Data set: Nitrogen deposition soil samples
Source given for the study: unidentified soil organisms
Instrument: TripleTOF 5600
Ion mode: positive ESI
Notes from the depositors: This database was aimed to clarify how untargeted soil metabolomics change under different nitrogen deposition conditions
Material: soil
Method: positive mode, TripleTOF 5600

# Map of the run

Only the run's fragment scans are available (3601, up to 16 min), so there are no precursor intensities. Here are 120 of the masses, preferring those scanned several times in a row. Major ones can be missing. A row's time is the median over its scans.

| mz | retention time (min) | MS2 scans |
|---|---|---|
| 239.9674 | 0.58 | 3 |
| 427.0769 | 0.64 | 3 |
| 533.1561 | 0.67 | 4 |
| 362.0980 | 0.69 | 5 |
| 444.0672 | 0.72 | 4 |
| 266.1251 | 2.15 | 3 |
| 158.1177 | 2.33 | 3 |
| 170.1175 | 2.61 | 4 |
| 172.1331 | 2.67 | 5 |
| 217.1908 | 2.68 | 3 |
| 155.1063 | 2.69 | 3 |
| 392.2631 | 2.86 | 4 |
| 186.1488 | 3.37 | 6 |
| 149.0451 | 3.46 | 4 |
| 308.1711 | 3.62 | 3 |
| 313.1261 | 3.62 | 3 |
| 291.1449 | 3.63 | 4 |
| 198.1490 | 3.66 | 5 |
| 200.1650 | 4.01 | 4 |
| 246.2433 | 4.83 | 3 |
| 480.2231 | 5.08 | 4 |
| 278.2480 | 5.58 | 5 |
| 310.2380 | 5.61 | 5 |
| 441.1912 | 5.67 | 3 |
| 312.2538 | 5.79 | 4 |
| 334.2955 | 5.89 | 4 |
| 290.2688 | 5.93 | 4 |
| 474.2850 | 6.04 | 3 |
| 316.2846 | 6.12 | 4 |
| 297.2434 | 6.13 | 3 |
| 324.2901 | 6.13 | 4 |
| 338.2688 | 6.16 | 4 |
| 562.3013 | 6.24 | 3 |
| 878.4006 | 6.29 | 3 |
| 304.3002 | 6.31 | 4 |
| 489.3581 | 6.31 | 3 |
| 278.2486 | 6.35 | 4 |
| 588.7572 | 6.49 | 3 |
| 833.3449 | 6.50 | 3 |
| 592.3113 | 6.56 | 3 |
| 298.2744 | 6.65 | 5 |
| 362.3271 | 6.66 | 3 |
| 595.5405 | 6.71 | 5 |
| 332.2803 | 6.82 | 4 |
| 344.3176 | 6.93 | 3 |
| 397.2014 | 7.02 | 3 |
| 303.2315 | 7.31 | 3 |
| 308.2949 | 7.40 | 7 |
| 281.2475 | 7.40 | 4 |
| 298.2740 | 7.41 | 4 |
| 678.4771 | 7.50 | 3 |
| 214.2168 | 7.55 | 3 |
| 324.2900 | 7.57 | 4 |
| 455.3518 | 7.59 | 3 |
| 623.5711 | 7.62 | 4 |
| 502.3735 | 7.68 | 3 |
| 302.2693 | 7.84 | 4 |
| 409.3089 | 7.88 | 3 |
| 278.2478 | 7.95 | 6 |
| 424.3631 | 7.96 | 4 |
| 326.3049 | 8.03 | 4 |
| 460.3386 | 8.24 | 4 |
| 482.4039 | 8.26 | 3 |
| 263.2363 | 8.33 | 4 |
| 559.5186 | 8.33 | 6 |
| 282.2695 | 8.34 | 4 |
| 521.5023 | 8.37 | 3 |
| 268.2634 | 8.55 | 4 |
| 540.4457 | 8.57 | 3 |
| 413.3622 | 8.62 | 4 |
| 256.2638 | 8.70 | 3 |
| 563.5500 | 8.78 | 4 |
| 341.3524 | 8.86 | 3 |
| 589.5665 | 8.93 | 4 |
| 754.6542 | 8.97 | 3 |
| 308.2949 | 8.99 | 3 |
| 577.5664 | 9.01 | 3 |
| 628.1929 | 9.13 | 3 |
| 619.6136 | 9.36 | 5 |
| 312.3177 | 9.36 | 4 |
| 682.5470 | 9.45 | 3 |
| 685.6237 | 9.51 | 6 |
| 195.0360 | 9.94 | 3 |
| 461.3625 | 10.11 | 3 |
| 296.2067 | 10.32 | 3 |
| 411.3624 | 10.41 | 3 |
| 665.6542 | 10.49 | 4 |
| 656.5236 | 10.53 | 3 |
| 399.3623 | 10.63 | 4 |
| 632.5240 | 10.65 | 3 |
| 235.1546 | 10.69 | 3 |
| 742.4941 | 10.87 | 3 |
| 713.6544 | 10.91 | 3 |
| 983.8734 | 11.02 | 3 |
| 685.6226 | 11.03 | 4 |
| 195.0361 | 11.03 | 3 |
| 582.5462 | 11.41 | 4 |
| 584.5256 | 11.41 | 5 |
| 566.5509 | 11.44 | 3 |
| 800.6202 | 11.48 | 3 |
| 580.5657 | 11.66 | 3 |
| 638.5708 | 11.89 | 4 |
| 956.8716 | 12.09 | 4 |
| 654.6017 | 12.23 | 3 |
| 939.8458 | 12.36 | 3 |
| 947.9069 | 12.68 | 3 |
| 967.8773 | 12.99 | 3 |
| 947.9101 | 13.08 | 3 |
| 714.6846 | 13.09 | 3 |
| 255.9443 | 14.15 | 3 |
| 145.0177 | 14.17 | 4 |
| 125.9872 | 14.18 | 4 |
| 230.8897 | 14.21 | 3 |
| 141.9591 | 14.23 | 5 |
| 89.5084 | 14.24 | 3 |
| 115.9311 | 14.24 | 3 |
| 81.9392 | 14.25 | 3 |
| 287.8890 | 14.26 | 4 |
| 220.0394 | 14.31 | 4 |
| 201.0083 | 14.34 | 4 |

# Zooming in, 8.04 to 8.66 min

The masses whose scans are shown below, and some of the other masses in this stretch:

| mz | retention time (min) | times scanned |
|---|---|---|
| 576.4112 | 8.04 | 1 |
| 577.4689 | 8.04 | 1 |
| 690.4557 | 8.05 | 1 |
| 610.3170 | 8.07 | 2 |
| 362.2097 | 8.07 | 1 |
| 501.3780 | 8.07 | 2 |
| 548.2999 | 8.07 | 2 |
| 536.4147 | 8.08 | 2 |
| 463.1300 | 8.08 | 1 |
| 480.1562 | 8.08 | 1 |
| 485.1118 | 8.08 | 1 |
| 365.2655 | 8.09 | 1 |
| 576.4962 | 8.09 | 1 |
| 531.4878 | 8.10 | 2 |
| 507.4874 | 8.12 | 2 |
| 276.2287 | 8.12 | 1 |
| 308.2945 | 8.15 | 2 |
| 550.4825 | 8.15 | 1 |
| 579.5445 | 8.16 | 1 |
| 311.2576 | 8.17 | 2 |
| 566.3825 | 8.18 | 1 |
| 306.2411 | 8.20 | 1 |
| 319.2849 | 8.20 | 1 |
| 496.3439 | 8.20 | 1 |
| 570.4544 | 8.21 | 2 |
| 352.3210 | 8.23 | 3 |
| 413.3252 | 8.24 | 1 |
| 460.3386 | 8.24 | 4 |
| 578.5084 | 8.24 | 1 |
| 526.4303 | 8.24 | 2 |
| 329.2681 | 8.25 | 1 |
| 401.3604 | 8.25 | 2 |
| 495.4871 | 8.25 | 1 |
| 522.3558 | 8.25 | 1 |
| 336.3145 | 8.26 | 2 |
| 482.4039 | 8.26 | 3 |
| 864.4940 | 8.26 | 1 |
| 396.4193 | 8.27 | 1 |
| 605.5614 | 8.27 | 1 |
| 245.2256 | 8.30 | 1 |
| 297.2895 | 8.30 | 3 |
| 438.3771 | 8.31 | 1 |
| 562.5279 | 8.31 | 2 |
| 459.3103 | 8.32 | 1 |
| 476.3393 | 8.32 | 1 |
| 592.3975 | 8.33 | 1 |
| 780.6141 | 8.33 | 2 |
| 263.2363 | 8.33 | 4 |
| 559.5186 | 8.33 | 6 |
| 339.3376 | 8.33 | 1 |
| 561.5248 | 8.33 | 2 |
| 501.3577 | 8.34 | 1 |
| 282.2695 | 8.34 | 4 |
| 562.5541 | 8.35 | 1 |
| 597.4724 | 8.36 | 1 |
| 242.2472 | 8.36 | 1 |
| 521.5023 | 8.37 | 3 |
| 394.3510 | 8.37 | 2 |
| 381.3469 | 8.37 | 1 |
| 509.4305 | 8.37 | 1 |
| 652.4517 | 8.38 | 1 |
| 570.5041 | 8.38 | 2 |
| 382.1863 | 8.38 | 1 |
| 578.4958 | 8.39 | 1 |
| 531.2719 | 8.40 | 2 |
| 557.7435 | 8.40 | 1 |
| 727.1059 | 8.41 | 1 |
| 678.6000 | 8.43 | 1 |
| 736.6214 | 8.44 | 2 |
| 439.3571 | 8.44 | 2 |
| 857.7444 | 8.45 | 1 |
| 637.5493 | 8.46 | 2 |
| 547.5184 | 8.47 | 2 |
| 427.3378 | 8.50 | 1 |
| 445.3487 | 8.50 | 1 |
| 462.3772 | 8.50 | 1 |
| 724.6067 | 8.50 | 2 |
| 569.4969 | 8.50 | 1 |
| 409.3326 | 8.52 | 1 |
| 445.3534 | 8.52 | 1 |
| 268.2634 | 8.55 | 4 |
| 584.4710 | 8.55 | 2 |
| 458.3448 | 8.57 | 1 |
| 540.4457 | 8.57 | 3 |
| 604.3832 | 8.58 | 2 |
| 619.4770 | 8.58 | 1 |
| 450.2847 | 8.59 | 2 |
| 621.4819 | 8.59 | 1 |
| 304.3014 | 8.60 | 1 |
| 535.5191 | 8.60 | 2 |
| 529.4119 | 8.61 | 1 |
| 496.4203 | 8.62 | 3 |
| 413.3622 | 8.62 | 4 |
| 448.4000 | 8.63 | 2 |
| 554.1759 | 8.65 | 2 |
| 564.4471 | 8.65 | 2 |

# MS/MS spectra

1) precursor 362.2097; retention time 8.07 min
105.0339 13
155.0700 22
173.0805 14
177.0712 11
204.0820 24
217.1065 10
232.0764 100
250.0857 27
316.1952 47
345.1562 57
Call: [M+H]+ of C24H27NO2; best candidate, uncertain: Octocrylene, CCCCC(CC)COC(=O)C(C#N)=C(c1ccccc1)c1ccccc1. Estimated probability 0.57. Likely class: Benzene and substituted derivatives.
Ranked candidates for C24H27NO2 [M+H]+:
Octocrylene, CCCCC(CC)COC(=O)C(C#N)=C(c1ccccc1)c1ccccc1 (57%)
none of these (43%)
Fragment ions:
105.0339 C7H5O+
177.0712 C14H9+ (C10H19NO2 lost)
204.0820 C15H10N+ (C9H18O2 lost)
232.0764 C16H10NO+ (C8H18O lost)
250.0857 C16H12NO2+ (C8H16 lost)

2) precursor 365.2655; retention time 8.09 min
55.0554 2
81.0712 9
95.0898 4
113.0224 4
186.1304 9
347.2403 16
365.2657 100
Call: By mass alone: 81.0712 C6H9+, 55.0554 C4H7+. Formula: undetermined. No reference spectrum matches.

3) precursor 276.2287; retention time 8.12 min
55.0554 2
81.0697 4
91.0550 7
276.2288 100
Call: A weak lead: FA 16:1 amide, C16H31NO, [M+Na]+. This ion alone may not settle the call. Estimated probability 0.63.
Fragment ions:
55.0554 C4H7+
81.0697 C6H9+ (C10H22NNaO lost)
91.0550 C7H7+
276.2288 precursor

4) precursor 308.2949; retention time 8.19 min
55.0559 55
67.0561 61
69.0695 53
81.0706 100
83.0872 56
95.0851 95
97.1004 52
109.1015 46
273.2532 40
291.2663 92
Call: The ion is C20H38NO+. Estimated probability 0.99.
Fragment ions:
55.0559 C4H7+
69.0695 C5H9+
81.0706 C6H9+
83.0872 C6H11+
95.0851 C7H11+
97.1004 C7H13+
109.1015 C8H13+ (C12H25NO lost)

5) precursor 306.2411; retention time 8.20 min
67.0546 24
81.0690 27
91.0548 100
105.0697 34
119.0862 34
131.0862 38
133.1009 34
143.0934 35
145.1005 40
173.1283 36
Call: The ion is C19H32NO2+. Estimated probability 0.99.
Fragment ions:
67.0546 C5H7+
81.0690 C6H9+
91.0548 C7H7+
105.0697 C8H9+
119.0862 C9H11+ (C10H21NO2 lost)
131.0862 C10H11+ (C9H21NO2 lost)
133.1009 C10H13+ (C9H19NO2 lost)
145.1005 C11H13+ (C8H19NO2 lost)

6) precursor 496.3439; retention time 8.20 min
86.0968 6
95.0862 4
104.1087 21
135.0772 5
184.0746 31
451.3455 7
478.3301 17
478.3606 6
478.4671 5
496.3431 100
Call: The ion is C24H51NO7P+. Estimated probability 0.93. Likely class: Glycerophospholipids. May be an in-source fragment.
Fragment ions:
86.0968 C5H12N+
95.0862 C7H11+
104.1087 C5H14NO+
478.3301 C24H49NO6P+ (H2O lost)
496.3431 precursor

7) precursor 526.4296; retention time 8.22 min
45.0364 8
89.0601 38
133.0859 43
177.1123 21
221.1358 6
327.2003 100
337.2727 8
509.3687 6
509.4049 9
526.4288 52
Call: The ion is C27H60NO8+. Estimated probability 0.96. Likely class: Organooxygen compounds.
Fragment ions:
327.2003 C14H31O8+ (C13H29N lost)
509.4049 C27H57O8+ (NH3 lost)
526.4288 precursor

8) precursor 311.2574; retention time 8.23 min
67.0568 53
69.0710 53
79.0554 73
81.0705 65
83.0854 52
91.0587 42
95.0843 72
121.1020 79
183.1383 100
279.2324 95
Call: The ion is C19H35O3+. Estimated probability 1.00.
Ranked candidates for C19H34O3 [M+H]+:
S-Methoprene, COC(C)(C)CCCC(C)CC=CC(C)=CC(=O)OC(C)C (25%)
none of these (75%)
Fragment ions:
69.0710 C5H9+
79.0554 C6H7+
81.0705 C6H9+
83.0854 C6H11+
95.0843 C7H11+
121.1020 C9H13+ (C10H22O3 lost)
183.1383 C11H19O2+ (C8H16O lost)
279.2324 C18H31O2+ (CH4O lost)

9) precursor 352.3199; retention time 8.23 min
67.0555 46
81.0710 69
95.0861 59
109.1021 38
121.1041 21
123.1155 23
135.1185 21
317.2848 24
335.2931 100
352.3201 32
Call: The ion is C22H42NO2+. Estimated probability 1.00. Likely class: Fatty Acyls.
Fragment ions:
67.0555 C5H7+
81.0710 C6H9+
95.0861 C7H11+
109.1021 C8H13+
135.1185 C10H15+
317.2848 C22H37O+ (H2O + NH3 lost)
335.2931 C22H39O2+ (NH3 lost)
352.3201 precursor

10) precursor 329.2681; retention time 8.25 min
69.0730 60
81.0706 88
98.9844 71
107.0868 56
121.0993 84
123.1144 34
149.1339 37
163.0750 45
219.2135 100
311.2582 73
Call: A weak lead: MG 16:1, C19H36O4, [M+H]+.

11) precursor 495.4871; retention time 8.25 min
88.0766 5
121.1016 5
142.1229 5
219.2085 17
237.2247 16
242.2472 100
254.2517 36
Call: Tentative composition C31H63N2O2+. Estimated probability 0.80.
Ranked candidates for C31H62N2O2 [M+H]+:
N-[(pentadecanoylamino)methyl]pentadecanamide, CCCCCCCCCCCCCCC(=O)NCNC(=O)CCCCCCCCCCCCCC (24%)
none of these (76%)
Fragment ions:
88.0766 C4H10NO+
121.1016 C9H13+
142.1229 C8H16NO+
219.2085 C11H27N2O2+
242.2472 C15H32NO+

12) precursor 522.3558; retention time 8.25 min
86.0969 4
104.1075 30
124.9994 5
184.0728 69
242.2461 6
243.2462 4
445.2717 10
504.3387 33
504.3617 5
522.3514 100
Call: lysophosphatidylcholine; LPC 18:1; C26H52NO7P; [M+H]+.
Fragment ions:
86.0969 C5H12N+
104.1075 C5H14NO+
124.9994 C2H6O4P+
184.0728 C5H15NO4P+
445.2717 C23H42O6P+
522.3514 precursor

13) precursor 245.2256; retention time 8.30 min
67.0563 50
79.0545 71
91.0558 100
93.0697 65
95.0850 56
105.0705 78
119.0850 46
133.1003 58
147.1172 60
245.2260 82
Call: The ion is C18H29+. Estimated probability 1.00.
Fragment ions:
79.0545 C6H7+ (C12H22 lost)
91.0558 C7H7+ (C11H22 lost)
93.0697 C7H9+ (C11H20 lost)
95.0850 C7H11+ (C11H18 lost)
105.0705 C8H9+ (C10H20 lost)
119.0850 C9H11+ (C9H18 lost)
133.1003 C10H13+ (C8H16 lost)
147.1172 C11H15+ (C7H14 lost)
245.2260 precursor

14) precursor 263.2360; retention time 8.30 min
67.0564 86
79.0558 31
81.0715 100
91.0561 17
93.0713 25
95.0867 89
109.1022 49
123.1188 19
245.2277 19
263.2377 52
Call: The ion is C18H31O+. Estimated probability 1.00. Likely class: Fatty Acyls.
Fragment ions:
79.0558 C6H7+ (C12H24O lost)
81.0715 C6H9+ (C12H22O lost)
93.0713 C7H9+ (C11H22O lost)
95.0867 C7H11+ (C11H20O lost)
109.1022 C8H13+ (C10H18O lost)
123.1188 C9H15+ (C9H16O lost)
245.2277 C18H29+ (H2O lost)
263.2377 precursor

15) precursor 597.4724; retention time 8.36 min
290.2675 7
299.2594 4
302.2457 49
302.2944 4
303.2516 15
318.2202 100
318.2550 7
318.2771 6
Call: Tentative composition C36H66KN2O2+. This ion alone may not settle the call. Estimated probability 0.86.
Fragment ions:
318.2550 C19H37KN+
318.2771 C21H36NO+

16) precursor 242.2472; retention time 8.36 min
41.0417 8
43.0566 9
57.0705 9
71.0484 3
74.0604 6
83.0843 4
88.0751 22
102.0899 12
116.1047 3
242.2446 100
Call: By mass alone: 88.0751 C4H10NO+, 83.0843 C6H11+, 74.0604 C3H8NO+, 57.0705 C4H9+. Formula: undetermined. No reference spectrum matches.

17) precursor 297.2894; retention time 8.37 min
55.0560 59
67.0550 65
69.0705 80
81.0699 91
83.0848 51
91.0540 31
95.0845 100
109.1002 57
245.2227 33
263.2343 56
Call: The ion is C18H37N2O+. This ion alone may not settle the call. Estimated probability 0.97.
Fragment ions:
67.0550 C5H7+
69.0705 C5H9+
81.0699 C6H9+
83.0848 C6H11+
91.0540 C7H7+
95.0845 C7H11+
109.1002 C8H13+ (C10H24N2O lost)

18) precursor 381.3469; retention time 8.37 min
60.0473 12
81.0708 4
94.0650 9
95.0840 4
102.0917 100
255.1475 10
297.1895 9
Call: Ranked ion formulas (unconfirmed): C23H45N2O2+ 0.34. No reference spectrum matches.

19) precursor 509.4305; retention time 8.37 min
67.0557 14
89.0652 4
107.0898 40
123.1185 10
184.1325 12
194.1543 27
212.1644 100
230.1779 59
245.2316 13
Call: By mass alone: 123.1185 C9H15+, 67.0557 C5H7+. Formula: undetermined. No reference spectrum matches.

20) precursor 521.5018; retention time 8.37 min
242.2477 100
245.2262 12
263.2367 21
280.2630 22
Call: Ranked ion formulas (unconfirmed): C33H65N2O2+ 0.21. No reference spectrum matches.

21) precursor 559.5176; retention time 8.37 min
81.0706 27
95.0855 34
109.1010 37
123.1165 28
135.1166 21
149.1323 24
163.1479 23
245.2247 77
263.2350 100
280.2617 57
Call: The ion is C36H67N2O2+. Estimated probability 0.97.
Fragment ions:
81.0706 C6H9+
95.0855 C7H11+
109.1010 C8H13+
123.1165 C9H15+
135.1166 C10H15+
149.1323 C11H17+
163.1479 C12H19+
245.2247 C13H29N2O2+
280.2617 C18H34NO+

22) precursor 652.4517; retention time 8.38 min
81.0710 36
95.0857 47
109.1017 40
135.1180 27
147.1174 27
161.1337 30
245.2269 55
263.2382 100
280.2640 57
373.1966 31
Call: By mass alone: 161.1337 C12H17+, 147.1174 C11H15+, 135.1180 C10H15+, 109.1017 C8H13+, 81.0710 C6H9+. Ranked ion formulas (unconfirmed): C33H67NO9P+ 0.14. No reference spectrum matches.

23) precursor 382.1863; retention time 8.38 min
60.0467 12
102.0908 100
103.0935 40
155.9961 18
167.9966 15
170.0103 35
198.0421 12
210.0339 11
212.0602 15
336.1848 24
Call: Formula: undetermined. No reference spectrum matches.

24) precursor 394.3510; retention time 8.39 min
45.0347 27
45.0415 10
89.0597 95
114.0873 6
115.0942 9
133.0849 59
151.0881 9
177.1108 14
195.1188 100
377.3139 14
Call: Likely formula C21H44O5 ([M+NH4]+, ion C21H48NO5+). Estimated probability 0.95. Likely class: Organooxygen compounds.
Ranked candidates for C21H44O5 [M+NH4]+:
2-[2-[2-(2-tridecoxyethoxy)ethoxy]ethoxy]ethanol, CCCCCCCCCCCCCOCCOCCOCCOCCO (13%)
2-[2-[2-(2-tridecan-7-yloxyethoxy)ethoxy]ethoxy]ethanol, CCCCCCC(CCCCCC)OCCOCCOCCOCCO (6%)
CCCCCCCCCCCC(C)OCCOCCOCCOCCO (in silico) (4%)
none of these (77%)
Fragment ions:
45.0347 C2H5O+

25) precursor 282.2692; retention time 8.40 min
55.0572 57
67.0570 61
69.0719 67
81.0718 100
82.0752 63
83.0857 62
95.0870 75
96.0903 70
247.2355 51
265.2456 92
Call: Formula: undetermined. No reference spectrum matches.

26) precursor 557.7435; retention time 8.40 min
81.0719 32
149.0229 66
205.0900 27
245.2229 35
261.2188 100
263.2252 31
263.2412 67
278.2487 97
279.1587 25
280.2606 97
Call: Formula: undetermined. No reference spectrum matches.

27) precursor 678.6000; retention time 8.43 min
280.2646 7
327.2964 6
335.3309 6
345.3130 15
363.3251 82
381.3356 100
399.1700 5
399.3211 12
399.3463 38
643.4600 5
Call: Ranked ion formulas (unconfirmed): C42H80NO5+ 0.27. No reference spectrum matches.

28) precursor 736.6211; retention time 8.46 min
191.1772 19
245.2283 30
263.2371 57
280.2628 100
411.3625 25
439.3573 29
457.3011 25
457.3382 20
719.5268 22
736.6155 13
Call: Formula: undetermined. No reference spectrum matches.

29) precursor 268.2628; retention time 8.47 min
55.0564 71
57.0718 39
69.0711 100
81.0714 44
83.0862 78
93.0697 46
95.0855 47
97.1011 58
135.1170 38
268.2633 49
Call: The ion is C17H34NO+. Estimated probability 1.00. Likely class: Fatty Acyls.
Fragment ions:
69.0711 C5H9+ (C12H25NO lost)
81.0714 C6H9+ (C11H25NO lost)
83.0862 C6H11+ (C11H23NO lost)
93.0697 C7H9+
95.0855 C7H11+ (C10H23NO lost)
97.1011 C7H13+ (C10H21NO lost)
135.1170 C10H15+
268.2633 precursor

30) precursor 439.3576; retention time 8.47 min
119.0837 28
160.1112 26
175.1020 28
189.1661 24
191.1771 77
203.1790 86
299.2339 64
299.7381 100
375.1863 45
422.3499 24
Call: The ion is C30H47O2+. Some main peaks are unassigned, so the spectrum may be mixed.

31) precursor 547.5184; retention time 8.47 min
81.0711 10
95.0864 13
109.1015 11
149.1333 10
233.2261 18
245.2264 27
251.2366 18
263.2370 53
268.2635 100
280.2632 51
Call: Ranked ion formulas (unconfirmed): C35H67N2O2+ 0.51. If C35H67N2O2+: fragments: 280.2632 C18H34NO+, 268.2635 C17H34NO+, 263.2370 C18H31O+, 251.2366 C17H31O+, 245.2264 C18H29+, 233.2261 C17H29+, 149.1333 C11H17+, 109.1015 C8H13+, 95.0864 C7H11+, 81.0711 C6H9+. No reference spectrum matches.

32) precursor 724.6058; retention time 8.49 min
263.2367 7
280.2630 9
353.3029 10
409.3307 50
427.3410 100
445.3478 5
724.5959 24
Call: Ranked ion formulas (unconfirmed): C43H82NO7+ 0.49. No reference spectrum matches.

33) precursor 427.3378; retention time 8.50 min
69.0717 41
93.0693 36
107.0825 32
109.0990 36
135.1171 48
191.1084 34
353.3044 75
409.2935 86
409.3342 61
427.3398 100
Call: Formula: undetermined. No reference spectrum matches.

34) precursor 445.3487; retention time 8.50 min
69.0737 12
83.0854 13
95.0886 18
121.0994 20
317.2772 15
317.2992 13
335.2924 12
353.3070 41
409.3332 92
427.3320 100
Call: The ion is C25H49O6+. This scan alone may not settle the call.

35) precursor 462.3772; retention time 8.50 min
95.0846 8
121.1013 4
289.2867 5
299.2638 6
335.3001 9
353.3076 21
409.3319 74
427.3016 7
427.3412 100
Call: Likely the lipid MG 22:1;O2 (C25H48O6, [M+NH4]+). Estimated probability 0.74.
Fragment ions:
95.0846 C7H11+
121.1013 C9H13+
353.3076 C22H41O3+
409.3319 C25H45O4+ (2 H2O + NH3 lost)
427.3412 C25H47O5+ (H2O + NH3 lost)

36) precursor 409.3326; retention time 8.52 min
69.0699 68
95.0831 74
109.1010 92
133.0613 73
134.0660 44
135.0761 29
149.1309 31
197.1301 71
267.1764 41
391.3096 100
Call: By mass alone: 69.0699 C5H9+. Formula: undetermined. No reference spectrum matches.

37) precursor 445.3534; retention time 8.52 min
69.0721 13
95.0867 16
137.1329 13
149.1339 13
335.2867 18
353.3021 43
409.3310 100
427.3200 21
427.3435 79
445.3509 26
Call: Comes out with scan 35, and together they fit one molecule, C25H48O6, as [M+NH4]+ there and [M+H]+ here. A weak lead: MG 22:1;O2, C25H48O6, [M+H]+. Estimated probability 0.57.
Fragment ions:
95.0867 C7H11+
137.1329 C10H17+
149.1339 C11H17+
409.3310 C25H45O4+ (2 H2O lost)
427.3435 C25H47O5+ (H2O lost)
445.3509 precursor

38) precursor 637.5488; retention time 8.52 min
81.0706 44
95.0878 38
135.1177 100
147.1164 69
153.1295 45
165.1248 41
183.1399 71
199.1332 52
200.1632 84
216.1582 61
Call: Tentative composition C38H73N2O5+. This scan alone may not settle the call. Estimated probability 0.75.
Fragment ions:
81.0706 C6H9+
135.1177 C10H15+
147.1164 C11H15+
165.1248 C6H17N2O3+
183.1399 C11H19O2+
199.1332 C11H19O3+
216.1582 C11H22NO3+

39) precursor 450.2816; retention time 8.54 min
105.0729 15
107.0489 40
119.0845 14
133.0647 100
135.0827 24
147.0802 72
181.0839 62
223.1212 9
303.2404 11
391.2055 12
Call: Likely formula C25H36O6 ([M+NH4]+, ion C25H40NO6+). Estimated probability 0.98. Likely class: Benzene and substituted derivatives.
Fragment ions:
107.0489 C7H7O+
119.0845 C9H11+
133.0647 C9H9O+
147.0802 C10H11O+

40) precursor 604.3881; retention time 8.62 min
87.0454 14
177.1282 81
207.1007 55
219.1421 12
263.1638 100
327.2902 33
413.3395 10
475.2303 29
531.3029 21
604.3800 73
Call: Cc1cc(CCC(=O)OCCOCCOCCOC(=O)CCc2cc(C)c(O)c(C(C)(C)C)c2)cc(C(C)(C)C)c1O or a close isomer (C34H50O8, [M+NH4]+). Estimated probability 0.93. Likely class: Benzene and substituted derivatives.
Ranked candidates for C34H50O8 [M+NH4]+:
Cc1cc(CCC(=O)OCCOCCOCCOC(=O)CCc2cc(C)c(O)c(C(C)(C)C)c2)cc(C(C)(C)C)c1O (39%)
Cc1cc(O)c(C(C)(C)C)cc1CCC(=O)OCCOCCOCCOC(=O)CCc1cc(C(C)(C)C)c(O)cc1C (5%)
none of these (56%)
Fragment ions:
87.0454 C4H7O2+
177.1282 C12H17O+
207.1007 C12H15O3+
263.1638 C16H23O3+
327.2902 C20H39O3+
413.3395 C28H45O2+ (C6H9NO6 lost)
475.2303 C26H35O8+ (C8H19N lost)
604.3800 precursor

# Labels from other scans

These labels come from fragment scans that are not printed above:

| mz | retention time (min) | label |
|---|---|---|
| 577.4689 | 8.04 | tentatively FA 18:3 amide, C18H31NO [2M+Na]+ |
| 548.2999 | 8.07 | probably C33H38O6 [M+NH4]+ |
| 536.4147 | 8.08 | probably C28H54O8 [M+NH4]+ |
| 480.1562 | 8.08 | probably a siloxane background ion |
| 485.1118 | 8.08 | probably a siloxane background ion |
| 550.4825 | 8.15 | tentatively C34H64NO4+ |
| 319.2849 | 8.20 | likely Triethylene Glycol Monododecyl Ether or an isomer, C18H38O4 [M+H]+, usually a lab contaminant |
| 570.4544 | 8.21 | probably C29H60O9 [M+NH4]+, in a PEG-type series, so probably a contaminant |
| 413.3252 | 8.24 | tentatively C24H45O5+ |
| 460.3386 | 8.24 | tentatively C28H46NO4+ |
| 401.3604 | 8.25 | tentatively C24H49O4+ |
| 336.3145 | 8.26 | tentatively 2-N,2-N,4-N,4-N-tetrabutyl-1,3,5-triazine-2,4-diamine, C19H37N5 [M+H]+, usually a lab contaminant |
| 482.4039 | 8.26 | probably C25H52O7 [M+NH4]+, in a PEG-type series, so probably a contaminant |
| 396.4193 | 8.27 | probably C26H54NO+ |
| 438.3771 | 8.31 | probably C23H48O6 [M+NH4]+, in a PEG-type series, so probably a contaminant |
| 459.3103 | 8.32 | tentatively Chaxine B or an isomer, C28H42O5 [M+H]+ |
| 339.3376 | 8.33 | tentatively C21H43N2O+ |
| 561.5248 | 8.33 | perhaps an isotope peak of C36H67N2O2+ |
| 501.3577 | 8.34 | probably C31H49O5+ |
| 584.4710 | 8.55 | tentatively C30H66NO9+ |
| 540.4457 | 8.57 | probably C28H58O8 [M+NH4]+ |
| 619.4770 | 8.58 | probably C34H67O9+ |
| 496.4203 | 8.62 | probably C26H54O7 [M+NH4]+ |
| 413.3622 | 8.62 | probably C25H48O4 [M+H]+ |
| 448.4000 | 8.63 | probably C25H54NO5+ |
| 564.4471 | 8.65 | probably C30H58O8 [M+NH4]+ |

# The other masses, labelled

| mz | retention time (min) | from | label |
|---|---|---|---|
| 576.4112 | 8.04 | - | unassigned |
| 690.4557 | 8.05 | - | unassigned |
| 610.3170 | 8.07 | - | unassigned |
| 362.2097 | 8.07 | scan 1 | tentatively Octocrylene, C24H27NO2 [M+H]+, usually a lab contaminant |
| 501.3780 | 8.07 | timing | probably [M+H-H2O]+ of the molecule that gives 536.4147 (C28H54O8) |
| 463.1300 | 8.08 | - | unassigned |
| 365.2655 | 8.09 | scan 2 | unassigned |
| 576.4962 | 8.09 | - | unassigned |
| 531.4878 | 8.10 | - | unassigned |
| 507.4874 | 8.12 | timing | probably [2M+H]+ of the molecule that gives 276.2287 (tentatively FA 16:1 amide), usually a lab contaminant |
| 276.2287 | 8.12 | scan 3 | tentatively FA 16:1 amide, C16H31NO [M+Na]+, usually a lab contaminant |
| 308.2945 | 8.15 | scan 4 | C20H38NO+ |
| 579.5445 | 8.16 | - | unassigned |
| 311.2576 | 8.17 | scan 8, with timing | probably [M+H-H2O]+ of the molecule that gives 329.2681 (tentatively MG 16:1) |
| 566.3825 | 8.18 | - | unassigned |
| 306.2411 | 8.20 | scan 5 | C19H32NO2+ |
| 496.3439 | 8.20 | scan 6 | C24H51NO7P+ |
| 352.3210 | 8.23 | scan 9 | C22H42NO2+ |
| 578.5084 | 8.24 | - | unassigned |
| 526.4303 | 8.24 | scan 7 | C27H60NO8+, in a PEG-type series, so probably a contaminant |
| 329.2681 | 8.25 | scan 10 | tentatively MG 16:1, C19H36O4 [M+H]+ |
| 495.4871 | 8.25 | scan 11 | tentatively C31H63N2O2+ |
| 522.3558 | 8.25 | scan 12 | LPC 18:1, C26H52NO7P [M+H]+ |
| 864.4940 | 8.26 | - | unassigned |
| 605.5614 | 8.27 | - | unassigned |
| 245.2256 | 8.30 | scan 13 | C18H29+ |
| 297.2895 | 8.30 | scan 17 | probably C18H37N2O+ |
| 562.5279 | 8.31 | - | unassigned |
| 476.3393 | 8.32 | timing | probably [M+NH4]+ of the molecule that gives 459.3103 (tentatively Chaxine B or an isomer) |
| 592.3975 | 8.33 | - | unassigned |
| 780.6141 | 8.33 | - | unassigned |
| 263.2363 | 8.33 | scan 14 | C18H31O+ |
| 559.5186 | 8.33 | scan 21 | C36H67N2O2+ |
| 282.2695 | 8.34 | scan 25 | unassigned |
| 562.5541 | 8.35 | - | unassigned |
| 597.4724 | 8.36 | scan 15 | tentatively C36H66KN2O2+ |
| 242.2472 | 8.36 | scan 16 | unassigned |
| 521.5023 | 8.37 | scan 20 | unassigned |
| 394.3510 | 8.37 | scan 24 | probably C21H44O5 [M+NH4]+, in a PEG-type series, so probably a contaminant |
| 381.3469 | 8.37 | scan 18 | unassigned |
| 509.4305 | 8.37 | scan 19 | unassigned |
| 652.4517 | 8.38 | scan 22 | unassigned |
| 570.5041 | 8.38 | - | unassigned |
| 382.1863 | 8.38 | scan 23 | unassigned |
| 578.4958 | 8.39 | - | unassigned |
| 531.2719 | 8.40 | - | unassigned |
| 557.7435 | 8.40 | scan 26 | unassigned |
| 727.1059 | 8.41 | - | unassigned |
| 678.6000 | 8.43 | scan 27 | unassigned |
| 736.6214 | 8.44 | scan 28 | unassigned |
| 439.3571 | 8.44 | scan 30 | probably C30H47O2+ (the spectrum may be mixed) |
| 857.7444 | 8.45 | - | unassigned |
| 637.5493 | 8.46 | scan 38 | tentatively C38H73N2O5+ |
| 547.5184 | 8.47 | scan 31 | unassigned |
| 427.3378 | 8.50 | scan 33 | unassigned |
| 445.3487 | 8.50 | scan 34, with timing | probably [M+H]+ of the molecule that gives 462.3772 (likely MG 22:1;O2) |
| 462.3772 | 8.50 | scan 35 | likely MG 22:1;O2, C25H48O6 [M+NH4]+ |
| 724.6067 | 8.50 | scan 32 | unassigned |
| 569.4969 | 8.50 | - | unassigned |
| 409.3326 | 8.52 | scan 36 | unassigned |
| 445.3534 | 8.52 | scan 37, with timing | probably [M+H]+ of the molecule that gives 462.3772 (likely MG 22:1;O2) |
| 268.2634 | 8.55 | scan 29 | C17H34NO+ |
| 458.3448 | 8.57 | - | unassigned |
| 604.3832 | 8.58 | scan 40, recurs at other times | Cc1cc(CCC(=O)OCCOCCOCCOC(=O)CCc2cc(C)c(O)c(C(C)(C)C)c2)cc(C(C)(C)C)c1O or an isomer, C34H50O8 [M+NH4]+, usually a lab contaminant (perhaps background, or a peak's tail) |
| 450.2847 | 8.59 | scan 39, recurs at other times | probably C25H36O6 [M+NH4]+ (perhaps background, or a peak's tail) |
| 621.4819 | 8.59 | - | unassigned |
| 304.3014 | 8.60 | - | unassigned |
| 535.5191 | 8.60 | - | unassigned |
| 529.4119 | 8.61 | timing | probably [M+H-H2O]+ of the molecule that gives 564.4471 (C30H58O8) |
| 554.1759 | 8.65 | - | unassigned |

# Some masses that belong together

- At 8.08 min, 2 masses probably come from one molecule, C28H54O8: 536.4147 [M+NH4]+ and 501.3780 [M+H-H2O]+.
- At 8.12 min, 2 masses probably come from one molecule, tentatively FA 16:1 amide (C16H31NO), usually a lab contaminant: 276.2287 [M+Na]+ and 507.4874 [2M+H]+.
- At 8.25 min, 2 masses probably come from one molecule, tentatively MG 16:1 (C19H36O4): 329.2681 [M+H]+ and 311.2576 [M+H-H2O]+.
- At 8.32 min, 2 masses probably come from one molecule, tentatively Chaxine B or an isomer (C28H42O5): 459.3103 [M+H]+ and 476.3393 [M+NH4]+.
- At 8.50 min, 3 masses probably come from one molecule, likely MG 22:1;O2 (C25H48O6): 462.3772 [M+NH4]+, 445.3487 [M+H]+ and 445.3534 [M+H]+.
- At 8.65 min, 2 masses probably come from one molecule, C30H58O8: 564.4471 [M+NH4]+ and 529.4119 [M+H-H2O]+.